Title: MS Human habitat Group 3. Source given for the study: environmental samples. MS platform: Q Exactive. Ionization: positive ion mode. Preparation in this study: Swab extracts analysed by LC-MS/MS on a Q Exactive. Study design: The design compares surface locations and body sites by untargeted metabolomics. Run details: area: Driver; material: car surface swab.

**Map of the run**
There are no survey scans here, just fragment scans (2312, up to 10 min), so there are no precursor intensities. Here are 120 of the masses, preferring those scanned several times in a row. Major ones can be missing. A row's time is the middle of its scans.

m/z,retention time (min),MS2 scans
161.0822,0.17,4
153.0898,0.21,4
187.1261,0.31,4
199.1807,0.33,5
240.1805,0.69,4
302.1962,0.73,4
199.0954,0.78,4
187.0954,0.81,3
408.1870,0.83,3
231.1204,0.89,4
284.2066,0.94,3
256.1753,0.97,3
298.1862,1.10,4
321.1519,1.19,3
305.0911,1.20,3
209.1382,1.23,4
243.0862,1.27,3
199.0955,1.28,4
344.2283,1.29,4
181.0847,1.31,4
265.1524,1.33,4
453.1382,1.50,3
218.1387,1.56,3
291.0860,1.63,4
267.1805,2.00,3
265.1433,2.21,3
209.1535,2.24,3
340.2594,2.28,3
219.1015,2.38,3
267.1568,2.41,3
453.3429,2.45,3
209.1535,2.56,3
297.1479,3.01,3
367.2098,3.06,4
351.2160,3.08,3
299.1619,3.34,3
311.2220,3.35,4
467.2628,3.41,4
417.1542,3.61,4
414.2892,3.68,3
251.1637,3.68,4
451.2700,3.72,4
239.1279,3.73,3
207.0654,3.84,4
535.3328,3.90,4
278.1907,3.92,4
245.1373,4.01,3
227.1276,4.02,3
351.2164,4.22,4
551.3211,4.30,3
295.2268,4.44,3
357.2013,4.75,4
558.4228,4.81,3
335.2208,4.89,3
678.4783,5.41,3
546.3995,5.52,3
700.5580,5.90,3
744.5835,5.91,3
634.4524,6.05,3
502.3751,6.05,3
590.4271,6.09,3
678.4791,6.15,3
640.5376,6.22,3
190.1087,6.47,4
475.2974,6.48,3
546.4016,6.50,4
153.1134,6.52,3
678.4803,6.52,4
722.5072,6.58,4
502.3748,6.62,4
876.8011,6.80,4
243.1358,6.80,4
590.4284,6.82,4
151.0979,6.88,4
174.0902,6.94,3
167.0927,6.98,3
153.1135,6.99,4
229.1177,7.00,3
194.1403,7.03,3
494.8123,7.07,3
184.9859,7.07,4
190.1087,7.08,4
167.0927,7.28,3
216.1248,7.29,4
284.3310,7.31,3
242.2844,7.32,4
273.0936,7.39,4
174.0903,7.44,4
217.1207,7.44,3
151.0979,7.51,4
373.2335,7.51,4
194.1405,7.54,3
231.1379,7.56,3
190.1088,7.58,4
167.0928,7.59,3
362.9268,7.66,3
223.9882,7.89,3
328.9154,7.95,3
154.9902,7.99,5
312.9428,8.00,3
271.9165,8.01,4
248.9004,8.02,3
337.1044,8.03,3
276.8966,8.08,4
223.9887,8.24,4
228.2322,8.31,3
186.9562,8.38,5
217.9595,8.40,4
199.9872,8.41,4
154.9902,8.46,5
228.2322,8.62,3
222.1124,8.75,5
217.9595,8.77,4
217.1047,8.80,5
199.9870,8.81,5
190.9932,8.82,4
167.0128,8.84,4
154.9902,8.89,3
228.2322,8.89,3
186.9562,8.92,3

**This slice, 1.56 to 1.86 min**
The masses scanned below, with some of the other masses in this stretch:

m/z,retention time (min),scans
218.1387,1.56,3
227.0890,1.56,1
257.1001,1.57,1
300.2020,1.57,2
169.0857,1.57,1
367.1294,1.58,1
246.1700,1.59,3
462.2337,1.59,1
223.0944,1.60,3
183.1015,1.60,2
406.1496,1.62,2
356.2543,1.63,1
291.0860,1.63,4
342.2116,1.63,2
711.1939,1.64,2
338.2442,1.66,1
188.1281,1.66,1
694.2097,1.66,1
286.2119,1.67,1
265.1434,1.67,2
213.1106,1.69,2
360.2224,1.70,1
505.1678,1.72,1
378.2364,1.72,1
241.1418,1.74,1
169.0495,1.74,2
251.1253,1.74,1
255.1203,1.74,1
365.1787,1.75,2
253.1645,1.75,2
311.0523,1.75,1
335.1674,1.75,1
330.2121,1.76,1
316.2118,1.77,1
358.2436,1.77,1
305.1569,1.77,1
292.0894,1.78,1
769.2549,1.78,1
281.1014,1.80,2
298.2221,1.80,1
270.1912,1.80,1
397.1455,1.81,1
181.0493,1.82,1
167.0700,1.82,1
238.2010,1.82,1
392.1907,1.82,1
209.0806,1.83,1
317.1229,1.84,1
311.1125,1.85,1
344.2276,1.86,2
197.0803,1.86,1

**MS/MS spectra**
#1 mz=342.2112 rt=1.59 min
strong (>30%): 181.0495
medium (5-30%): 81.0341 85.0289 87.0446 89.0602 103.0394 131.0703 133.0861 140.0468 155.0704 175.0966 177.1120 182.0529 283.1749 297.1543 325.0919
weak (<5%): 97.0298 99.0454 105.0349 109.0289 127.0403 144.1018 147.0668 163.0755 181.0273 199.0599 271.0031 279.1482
Ion formula probably C14H32NO8+.
Peak assignments: 81.0341 C5H5O+ | 85.0289 C4H5O2+ | 87.0446 C4H7O2+ | 89.0602 C4H9O2+ | 103.0394 C4H7O3+ | 131.0703 C6H11O3+ | 155.0704 C8H11O3+ | 163.0755 C10H11O2+ | 175.0966 C8H15O4+ | 177.1120 C8H17O4+ | 181.0495 C9H9O4+ | 283.1749 C12H27O7+ (C2H5NO lost) | 297.1543 C12H25O8+ (C2H7N lost)

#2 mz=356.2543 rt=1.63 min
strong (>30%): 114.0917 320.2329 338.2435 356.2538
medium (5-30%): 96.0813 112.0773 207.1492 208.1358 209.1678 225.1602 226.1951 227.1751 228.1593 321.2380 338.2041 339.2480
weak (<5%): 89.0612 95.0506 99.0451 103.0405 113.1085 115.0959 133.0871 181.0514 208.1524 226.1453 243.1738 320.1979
C18H34N3O4+; most likely C18H33N3O4 as [M+H]+. No structure assigned.
Peak assignments: 96.0813 C6H10N+ | 114.0917 C6H12NO+ | 207.1492 C12H19N2O+ | 225.1602 C12H21N2O2+ | 227.1751 C12H23N2O2+ | 228.1593 C12H22NO3+ | 243.1738 C17H23O+ | 320.2329 C18H30N3O2+ (2 H2O lost) | 338.2435 C18H32N3O3+ (H2O lost) | 356.2538 precursor

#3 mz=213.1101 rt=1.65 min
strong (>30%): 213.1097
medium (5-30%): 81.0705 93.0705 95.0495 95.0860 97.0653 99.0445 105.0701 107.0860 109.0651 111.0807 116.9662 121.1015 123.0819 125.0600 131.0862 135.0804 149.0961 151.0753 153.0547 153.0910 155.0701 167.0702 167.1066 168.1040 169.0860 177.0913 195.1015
Ion formula probably C9H18NaO4+. The call may need more than this one scan.

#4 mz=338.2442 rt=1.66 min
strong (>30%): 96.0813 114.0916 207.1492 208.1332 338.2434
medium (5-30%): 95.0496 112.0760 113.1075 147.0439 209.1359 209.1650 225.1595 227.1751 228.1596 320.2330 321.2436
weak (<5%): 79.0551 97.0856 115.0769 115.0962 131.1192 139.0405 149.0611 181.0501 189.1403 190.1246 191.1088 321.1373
Appears at about the same time as scan 2, and the two masses fit one molecule, C18H33N3O4, as [M+H]+ there and [M+H-H2O]+ here. That would make the ion C18H32N3O3+.
Peak assignments: 79.0551 C6H7+ | 95.0496 C6H7O+ | 96.0813 C6H10N+ | 112.0760 C6H10NO+ | 113.1075 C6H13N2+ | 114.0916 C6H12NO+ | 147.0439 C9H7O2+ | 207.1492 C12H19N2O+ | 208.1332 C12H18NO2+ | 209.1650 C12H21N2O+ | 225.1595 C12H21N2O2+ | 227.1751 C12H23N2O2+ | 228.1596 C12H22NO3+ | 320.2330 C18H30N3O2+ (H2O lost) | 338.2434 precursor

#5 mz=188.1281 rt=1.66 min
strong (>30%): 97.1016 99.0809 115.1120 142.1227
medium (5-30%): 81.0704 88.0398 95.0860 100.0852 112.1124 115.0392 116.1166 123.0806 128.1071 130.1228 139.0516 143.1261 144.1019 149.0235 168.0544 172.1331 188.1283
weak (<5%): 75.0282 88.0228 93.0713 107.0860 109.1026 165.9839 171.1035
Tentatively 2-amino-4-oxononanoic acid, CCCCCC(=O)CC(N)C(=O)O (C9H17NO3, [M+H]+). Likely class: Carboxylic acids and derivatives.
Peak assignments: 81.0704 C6H9+ | 88.0398 C3H6NO2+ | 95.0860 C7H11+ (C2H7NO3 lost) | 97.1016 C7H13+ (C2H5NO3 lost) | 99.0809 C6H11O+ (C3H7NO2 lost) | 107.0860 C8H11+ | 112.1124 C7H14N+ (C2H4O3 lost) | 115.0392 C5H7O3+ (C4H11N lost) | 115.1120 C7H15O+ (C2H3NO2 lost) | 123.0806 C8H11O+ | 128.1071 C7H14NO+ (C2H4O2 lost) | 130.1228 C7H16NO+ (C2H2O2 lost) | 142.1227 C8H16NO+ (CH2O2 lost) | 144.1019 C7H14NO2+ (C2H4O lost) | 188.1283 precursor
Chance of each structure for C9H17NO3 [M+H]+: 2-amino-4-oxononanoic acid, CCCCCC(=O)CC(N)C(=O)O, p=0.59 | other, p=0.41

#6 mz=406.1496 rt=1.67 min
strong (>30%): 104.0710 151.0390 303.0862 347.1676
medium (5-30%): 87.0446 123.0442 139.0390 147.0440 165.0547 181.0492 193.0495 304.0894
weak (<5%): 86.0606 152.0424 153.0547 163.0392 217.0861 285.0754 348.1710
C20H24NO8+; most likely C20H23NO8 as [M+H]+. No structure assigned.
Peak assignments: 87.0446 C4H7O2+ | 104.0710 C4H10NO2+ | 123.0442 C7H7O2+ | 139.0390 C7H7O3+ | 147.0440 C9H7O2+ | 151.0390 C8H7O3+ | 165.0547 C9H9O3+ | 181.0492 C9H9O4+ | 193.0495 C10H9O4+ | 285.0754 C16H13O5+ | 303.0862 C16H15O6+
Chance of each structure for C20H23NO8 [M+H]+: O=C(O)CCCNCc1c(O)cc(O)c2c1OC(c1ccc(O)c(O)c1)C(O)C2 (in silico), p=0.14 | other, p=0.86

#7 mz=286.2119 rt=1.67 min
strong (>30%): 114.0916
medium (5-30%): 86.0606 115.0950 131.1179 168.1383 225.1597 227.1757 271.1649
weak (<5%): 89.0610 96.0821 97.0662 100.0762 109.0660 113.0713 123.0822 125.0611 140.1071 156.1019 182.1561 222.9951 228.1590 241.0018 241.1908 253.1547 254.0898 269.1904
Tentatively 6-acetamido-N-(4-acetamidobutyl)hexanamide, CC(=O)NCCCCCC(=O)NCCCCNC(C)=O (C14H27N3O3, [M+H]+).
Peak assignments: 86.0606 C4H8NO+ | 113.0713 C5H9N2O+ | 114.0916 C6H12NO+ | 131.1179 C6H15N2O+ | 156.1019 C8H14NO2+ | 168.1383 C10H18NO+ | 225.1597 C12H21N2O2+ (C2H7NO lost) | 227.1757 C12H23N2O2+ (C2H5NO lost) | 241.1908 C13H25N2O2+ (CH3NO lost)
Chance of each structure for C14H27N3O3 [M+H]+: 6-acetamido-N-(4-acetamidobutyl)hexanamide, CC(=O)NCCCCCC(=O)NCCCCNC(C)=O, p=0.59 | other, p=0.41

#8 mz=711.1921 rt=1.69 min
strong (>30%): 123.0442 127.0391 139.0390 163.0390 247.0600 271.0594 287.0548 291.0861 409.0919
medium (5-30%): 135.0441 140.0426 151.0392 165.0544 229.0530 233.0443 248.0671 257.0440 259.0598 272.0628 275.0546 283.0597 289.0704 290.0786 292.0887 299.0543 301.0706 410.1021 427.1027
C35H35O16+; most likely C35H34O16 as [M+H]+. No structure assigned. Likely class: Flavonoids.
Peak assignments: 123.0442 C7H7O2+ | 127.0391 C6H7O3+ | 135.0441 C8H7O2+ | 139.0390 C7H7O3+ | 151.0392 C8H7O3+ | 163.0390 C9H7O3+ | 165.0544 C9H9O3+ | 233.0443 C12H9O5+ | 247.0600 C13H11O5+ | 257.0440 C14H9O5+ | 259.0598 C14H11O5+ | 271.0594 C15H11O5+ | 275.0546 C14H11O6+ | 283.0597 C16H11O5+ | 287.0548 C15H11O6+ | 289.0704 C15H13O6+ | 291.0861 C15H15O6+ | 299.0543 C16H11O6+ | 301.0706 C16H13O6+ | 409.0919 C22H17O8+ | 427.1027 C22H19O9+
Chance of each structure for C35H34O16 [M+H]+: Oc1cc(O)c2c(c1)OC(c1ccc(O)c(O)c1)C(OC1OCC(O)C(O)C1O)C2c1c(O)cc(O)c2c1OC(c1ccc(O)c(O)c1)C(O)C2 (in silico), p=0.16 | Oc1cc(O)c2c(c1)OC(c1ccc(O)c(O)c1)C(O)C2c1c(OC2OCC(O)C(O)C2O)cc(O)c2c1OC(c1ccc(O)c(O)c1)C(O)C2, p=0.06 | other, p=0.78

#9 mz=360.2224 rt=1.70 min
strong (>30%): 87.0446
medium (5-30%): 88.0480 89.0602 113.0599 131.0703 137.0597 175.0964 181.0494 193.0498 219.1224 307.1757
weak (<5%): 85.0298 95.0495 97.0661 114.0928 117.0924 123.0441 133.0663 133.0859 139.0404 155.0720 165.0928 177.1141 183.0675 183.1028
Ion formula probably C14H34NO9+.
Peak assignments: 87.0446 C4H7O2+ | 89.0602 C4H9O2+ | 95.0495 C6H7O+ | 113.0599 C6H9O2+ | 123.0441 C7H7O2+ | 131.0703 C6H11O3+ | 137.0597 C8H9O2+ | 175.0964 C8H15O4+ | 181.0494 C9H9O4+ | 307.1757 C14H27O7+ (2 H2O + NH3 lost)

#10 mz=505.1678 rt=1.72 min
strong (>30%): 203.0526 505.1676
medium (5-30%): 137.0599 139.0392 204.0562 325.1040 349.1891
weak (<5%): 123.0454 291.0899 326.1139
Formula C23H30O11, ion [M+Na]+. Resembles Hovetrichoside A (COc1cc(C(CO)C(OC2OC(CO)C(O)C(O)C2O)c2ccc(O)c(OC)c2)ccc1O) but not peak for peak; possibly an isomer. Class: Phenylpropanoids and polyketides > Stilbenes.
Peak assignments: 137.0599 C8H9O2+ | 203.0526 C6H12NaO6+ | 325.1040 C17H18NaO5+ | 505.1676 precursor

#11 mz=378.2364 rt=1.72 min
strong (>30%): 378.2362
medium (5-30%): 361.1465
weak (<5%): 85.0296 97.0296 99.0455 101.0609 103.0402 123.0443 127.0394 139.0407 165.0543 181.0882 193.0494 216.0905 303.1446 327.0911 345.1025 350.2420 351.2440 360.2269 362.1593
The ion is C18H33N3NaO4+. A better scan would help confirm this.
Peak assignments: 123.0443 C7H7O2+ | 127.0394 C6H7O3+ | 165.0543 C9H9O3+ | 181.0882 C13H11N+• | 193.0494 C10H9O4+ | 350.2420 C17H33N3NaO3+ (CO lost) | 360.2269 C18H31N3NaO3+ (H2O lost) | 378.2362 precursor

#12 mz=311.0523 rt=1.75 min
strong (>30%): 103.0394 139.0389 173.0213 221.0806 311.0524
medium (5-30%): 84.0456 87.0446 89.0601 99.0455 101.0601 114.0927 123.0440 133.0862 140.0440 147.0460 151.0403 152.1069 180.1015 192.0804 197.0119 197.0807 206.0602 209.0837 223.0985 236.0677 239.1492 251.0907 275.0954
The ion is C15H12NaO6+. Another ion of the same compound would help confirm this.
Peak assignments: 87.0446 C4H7O2+ | 103.0394 C4H7O3+ | 123.0440 C7H7O2+ | 139.0389 C7H7O3+ | 173.0213 C8H6NaO3+ | 311.0524 precursor

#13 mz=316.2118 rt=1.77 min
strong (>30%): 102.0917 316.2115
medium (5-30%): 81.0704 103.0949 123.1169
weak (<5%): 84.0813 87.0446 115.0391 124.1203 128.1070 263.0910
C16H30NO5+; most likely C16H29NO5 as [M+H]+. No structure assigned. Likely class: Fatty Acyls.
Peak assignments: 81.0704 C6H9+ | 102.0917 C5H12NO+ | 115.0391 C5H7O3+ | 123.1169 C9H15+ | 316.2115 precursor
Chance of each structure for C16H29NO5 [M+H]+: COC(=O)CCC(=O)OCCN1C(C)(C)CC(O)CC1(C)C, p=0.11 | CC1(C)CC(OC(=O)CCCC(=O)O)CC(C)(C)N1CCO (in silico), p=0.03 | COC(=O)CCC(=O)OC1CC(C)(C)N(CCO)C(C)(C)C1 (in silico), p=0.03 | other, p=0.83

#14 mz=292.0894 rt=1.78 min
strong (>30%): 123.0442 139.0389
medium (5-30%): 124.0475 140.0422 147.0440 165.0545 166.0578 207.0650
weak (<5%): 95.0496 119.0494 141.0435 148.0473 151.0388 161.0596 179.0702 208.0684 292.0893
[M+H]+ of C15H14O6, probably epicatechin, Oc1cc(O)c2c(c1)OC(c1ccc(O)c(O)c1)C(O)C2. Likely class: Flavonoids. What was isolated is the M+1 isotope of that ion.

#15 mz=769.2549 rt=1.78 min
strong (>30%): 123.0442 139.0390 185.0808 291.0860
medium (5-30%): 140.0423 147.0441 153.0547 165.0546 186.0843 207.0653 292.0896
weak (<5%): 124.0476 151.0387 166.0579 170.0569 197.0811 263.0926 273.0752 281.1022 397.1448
Ion formula probably C35H45O19+.
Peak assignments: 123.0442 C7H7O2+ | 139.0390 C7H7O3+ | 147.0441 C9H7O2+ | 151.0387 C8H7O3+ | 153.0547 C8H9O3+ | 165.0546 C9H9O3+ | 185.0808 C9H13O4+ | 207.0653 C11H11O4+ | 291.0860 C15H15O6+

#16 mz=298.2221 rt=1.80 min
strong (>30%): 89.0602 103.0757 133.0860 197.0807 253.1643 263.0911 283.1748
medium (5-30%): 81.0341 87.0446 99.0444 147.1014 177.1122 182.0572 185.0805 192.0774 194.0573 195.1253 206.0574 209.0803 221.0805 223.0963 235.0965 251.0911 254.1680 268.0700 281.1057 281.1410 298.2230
C13H32NO6+; most likely C13H28O6 as [M+NH4]+. No structure assigned.
Peak assignments: 81.0341 C5H5O+ | 87.0446 C4H7O2+ | 89.0602 C4H9O2+ | 99.0444 C5H7O2+ | 103.0757 C5H11O2+ | 147.1014 C7H15O3+ | 253.1643 C11H25O6+ (C2H7N lost) | 298.2230 precursor

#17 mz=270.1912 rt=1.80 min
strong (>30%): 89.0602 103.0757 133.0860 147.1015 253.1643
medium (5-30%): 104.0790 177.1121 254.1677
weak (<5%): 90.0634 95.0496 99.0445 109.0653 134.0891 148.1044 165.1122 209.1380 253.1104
[M+NH4]+ of C11H24O6: 2,5,8,11,14-Pentaoxahexadecan-16-ol, COCCOCCOCCOCCOCCO. Likely class: Organooxygen compounds.
Peak assignments: 89.0602 C4H9O2+ | 103.0757 C5H11O2+ | 147.1015 C7H15O3+ | 177.1121 C8H17O4+ | 253.1643 C11H25O6+ (NH3 lost)
Chance of each structure for C11H24O6 [M+NH4]+: 2,5,8,11,14-Pentaoxahexadecan-16-ol, COCCOCCOCCOCCOCCO, p=0.94 | other, p=0.06

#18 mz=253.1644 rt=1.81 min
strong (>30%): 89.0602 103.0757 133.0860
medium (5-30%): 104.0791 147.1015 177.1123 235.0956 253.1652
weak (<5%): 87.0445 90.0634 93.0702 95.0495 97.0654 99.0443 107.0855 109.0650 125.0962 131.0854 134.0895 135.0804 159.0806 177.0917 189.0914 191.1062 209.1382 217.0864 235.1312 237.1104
Comes out with scan 17, and together they fit one molecule, C11H24O6, as [M+NH4]+ there and [M+H]+ here. [M+H]+ of C11H24O6, probably 2,5,8,11,14-Pentaoxahexadecan-16-ol, COCCOCCOCCOCCOCCO. Likely class: Organooxygen compounds.
Peak assignments: 87.0445 C4H7O2+ | 89.0602 C4H9O2+ | 95.0495 C6H7O+ | 99.0443 C5H7O2+ | 103.0757 C5H11O2+ | 109.0650 C7H9O+ | 147.1015 C7H15O3+ | 177.1123 C8H17O4+ (C3H8O2 lost) | 253.1652 precursor
Chance of each structure for C11H24O6 [M+H]+: 2,5,8,11,14-Pentaoxahexadecan-16-ol, COCCOCCOCCOCCOCCO, p=0.82 | other, p=0.18

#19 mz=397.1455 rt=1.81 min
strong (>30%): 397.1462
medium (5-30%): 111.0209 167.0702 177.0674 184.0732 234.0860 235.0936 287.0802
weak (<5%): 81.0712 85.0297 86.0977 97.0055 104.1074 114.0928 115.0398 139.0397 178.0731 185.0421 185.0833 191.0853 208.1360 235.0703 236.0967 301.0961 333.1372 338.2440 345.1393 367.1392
C17H26NaO9+; most likely C17H26O9 as [M+Na]+. No structure assigned. A better scan would help confirm this.
Peak assignments: 139.0397 C7H7O3+ | 167.0702 C9H11O3+ | 185.0421 C6H10NaO5+ | 191.0853 C15H11+ | 234.0860 C11H15NaO4+• | 235.0936 C11H16NaO4+ | 397.1462 precursor
Chance of each structure for C17H26O9 [M+Na]+: Dihydrosyringin, COc1cc(CCCO)cc(OC)c1OC1OC(CO)C(O)C(O)C1O, p=0.33 | other, p=0.67

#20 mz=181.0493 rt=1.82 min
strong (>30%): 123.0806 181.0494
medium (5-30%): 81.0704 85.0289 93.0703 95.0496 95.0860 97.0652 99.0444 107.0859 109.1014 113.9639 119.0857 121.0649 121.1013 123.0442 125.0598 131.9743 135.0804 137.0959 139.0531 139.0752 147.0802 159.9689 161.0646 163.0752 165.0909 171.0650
The ion is C9H9O4+.

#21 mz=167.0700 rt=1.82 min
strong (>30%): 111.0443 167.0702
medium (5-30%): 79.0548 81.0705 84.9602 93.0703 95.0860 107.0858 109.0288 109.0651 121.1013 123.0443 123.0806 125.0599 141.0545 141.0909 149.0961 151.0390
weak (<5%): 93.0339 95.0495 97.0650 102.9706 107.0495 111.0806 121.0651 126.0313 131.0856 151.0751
The ion is C9H11O3+.
Peak assignments: 79.0548 C6H7+ (C3H4O3 lost) | 81.0705 C6H9+ (C3H2O3 lost) | 93.0339 C6H5O+ (C3H6O2 lost) | 93.0703 C7H9+ (C2H2O3 lost) | 95.0495 C6H7O+ (C3H4O2 lost) | 95.0860 C7H11+ (C2O3 lost) | 97.0650 C6H9O+ (C3H2O2 lost) | 107.0495 C7H7O+ (C2H4O2 lost) | 109.0288 C6H5O2+ (C3H6O lost) | 109.0651 C7H9O+ (C2H2O2 lost) | 111.0443 C6H7O2+ (C3H4O lost) | 111.0806 C7H11O+ (C2O2 lost) | 121.0651 C8H9O+ (CH2O2 lost) | 123.0443 C7H7O2+ (C2H4O lost) | 123.0806 C8H11O+ (CO2 lost) | 125.0599 C7H9O2+ (C2H2O lost) | 126.0313 C6H6O3+• | 141.0545 C7H9O3+ (C2H2 lost) | 151.0390 C8H7O3+ (CH4 lost) | 167.0702 precursor

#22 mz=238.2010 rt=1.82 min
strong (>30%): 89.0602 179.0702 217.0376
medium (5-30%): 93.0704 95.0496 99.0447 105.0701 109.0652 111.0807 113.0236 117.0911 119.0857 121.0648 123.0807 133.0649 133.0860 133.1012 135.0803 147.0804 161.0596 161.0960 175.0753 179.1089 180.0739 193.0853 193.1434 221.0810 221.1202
C11H28NO4+; most likely C11H24O4 as [M+NH4]+. No structure assigned. Much of the strong signal is not assigned to this ion.

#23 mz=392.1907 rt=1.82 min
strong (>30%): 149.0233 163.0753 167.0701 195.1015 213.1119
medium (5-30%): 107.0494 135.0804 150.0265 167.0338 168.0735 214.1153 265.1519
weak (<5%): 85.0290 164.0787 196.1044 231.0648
Appears at about the same time as scan 19, and the two masses fit one molecule, C17H26O9, as [M+Na]+ there and [M+NH4]+ here. Tentatively Dihydrosyringin, COc1cc(CCCO)cc(OC)c1OC1OC(CO)C(O)C(O)C1O or a related isomer (C17H26O9, [M+NH4]+). Likely class: Organooxygen compounds.
Peak assignments: 85.0290 C4H5O2+ | 107.0494 C7H7O+ | 135.0804 C9H11O+ | 149.0233 C8H5O3+ | 163.0753 C10H11O2+ | 167.0338 C8H7O4+ | 167.0701 C9H11O3+ | 195.1015 C11H15O3+ | 213.1119 C11H17O4+

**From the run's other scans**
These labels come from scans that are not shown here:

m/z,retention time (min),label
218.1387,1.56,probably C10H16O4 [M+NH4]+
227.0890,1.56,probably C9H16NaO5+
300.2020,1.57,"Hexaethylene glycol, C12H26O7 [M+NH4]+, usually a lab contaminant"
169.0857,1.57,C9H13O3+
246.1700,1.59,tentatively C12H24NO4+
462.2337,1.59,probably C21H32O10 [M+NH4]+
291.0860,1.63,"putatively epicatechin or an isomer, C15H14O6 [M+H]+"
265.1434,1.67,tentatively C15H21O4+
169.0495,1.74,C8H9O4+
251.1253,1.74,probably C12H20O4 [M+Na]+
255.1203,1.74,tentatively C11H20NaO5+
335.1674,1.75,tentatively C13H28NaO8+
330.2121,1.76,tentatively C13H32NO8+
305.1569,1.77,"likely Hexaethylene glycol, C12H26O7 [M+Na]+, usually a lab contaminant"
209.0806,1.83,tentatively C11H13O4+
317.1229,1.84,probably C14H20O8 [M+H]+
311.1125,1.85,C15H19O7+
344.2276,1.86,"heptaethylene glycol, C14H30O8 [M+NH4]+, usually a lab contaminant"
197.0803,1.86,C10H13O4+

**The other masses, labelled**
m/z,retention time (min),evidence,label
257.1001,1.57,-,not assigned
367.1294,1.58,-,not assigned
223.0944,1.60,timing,probably [M+Na]+ of the molecule that gives 218.1387 (C10H16O4)
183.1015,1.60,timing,probably [M+H-H2O]+ of the molecule that gives 218.1387 (C10H16O4)
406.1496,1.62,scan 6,probably C20H23NO8 [M+H]+
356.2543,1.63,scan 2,probably C18H33N3O4 [M+H]+
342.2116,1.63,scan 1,"tentatively C14H32NO8+, in a PEG-type series, so probably a contaminant"
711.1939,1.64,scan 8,probably C35H34O16 [M+H]+
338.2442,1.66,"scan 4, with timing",probably [M+H-H2O]+ of the molecule that gives 356.2543 (C18H33N3O4)
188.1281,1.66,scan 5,"tentatively 2-amino-4-oxononanoic acid, C9H17NO3 [M+H]+"
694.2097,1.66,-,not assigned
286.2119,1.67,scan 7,"tentatively 6-acetamido-N-(4-acetamidobutyl)hexanamide, C14H27N3O3 [M+H]+, usually a lab contaminant"
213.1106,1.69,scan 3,tentatively C9H18NaO4+
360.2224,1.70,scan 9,tentatively C14H34NO9+
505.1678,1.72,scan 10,"tentatively Hovetrichoside A or an isomer, C23H30O11 [M+Na]+"
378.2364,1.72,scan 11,probably C18H33N3NaO4+
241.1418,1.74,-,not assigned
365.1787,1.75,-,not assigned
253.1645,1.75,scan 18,"likely 2,5,8,11,14-Pentaoxahexadecan-16-ol, C11H24O6 [M+H]+, usually a lab contaminant"
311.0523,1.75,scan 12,probably C15H12NaO6+
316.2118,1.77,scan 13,probably C16H29NO5 [M+H]+
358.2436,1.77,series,"probably an ethoxylated polymer, one of a series with steps of C2H4O"
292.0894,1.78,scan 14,perhaps an isotope peak of C15H15O6+
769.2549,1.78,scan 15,tentatively C35H45O19+
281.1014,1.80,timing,probably [M+H-2H2O]+ of the molecule that gives 317.1229 (C14H20O8)
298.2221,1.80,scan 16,probably C13H28O6 [M+NH4]+
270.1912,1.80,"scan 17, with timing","probably [M+NH4]+ of the molecule that gives 253.1645 (likely 2,5,8,11,14-Pentaoxahexadecan-16-ol), usually a lab contaminant"
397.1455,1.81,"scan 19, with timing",probably [M+Na]+ of the molecule that gives 392.1907 (tentatively Dihydrosyringin or an isomer)
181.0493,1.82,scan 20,probably C9H9O4+
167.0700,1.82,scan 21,C9H11O3+
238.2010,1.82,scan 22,probably C11H24O4 [M+NH4]+ (the spectrum may be mixed)
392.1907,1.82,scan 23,"tentatively Dihydrosyringin or an isomer, C17H26O9 [M+NH4]+"

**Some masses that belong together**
- At 1.56 min, 3 masses probably come from one molecule, C10H16O4: 218.1387 [M+NH4]+, 223.0944 [M+Na]+ and 183.1015 [M+H-H2O]+.
- At 1.63 min, 2 masses probably come from one molecule, C18H33N3O4: 356.2543 [M+H]+ and 338.2442 [M+H-H2O]+.
- At 1.75 min, 2 masses probably come from one molecule, likely 2,5,8,11,14-Pentaoxahexadecan-16-ol (C11H24O6), usually a lab contaminant: 253.1645 [M+H]+ and 270.1912 [M+NH4]+.
- At 1.82 min, 2 masses probably come from one molecule, tentatively Dihydrosyringin or an isomer (C17H26O9): 392.1907 [M+NH4]+ and 397.1455 [M+Na]+.
- At 1.84 min, 2 masses probably come from one molecule, C14H20O8: 317.1229 [M+H]+ and 281.1014 [M+H-2H2O]+.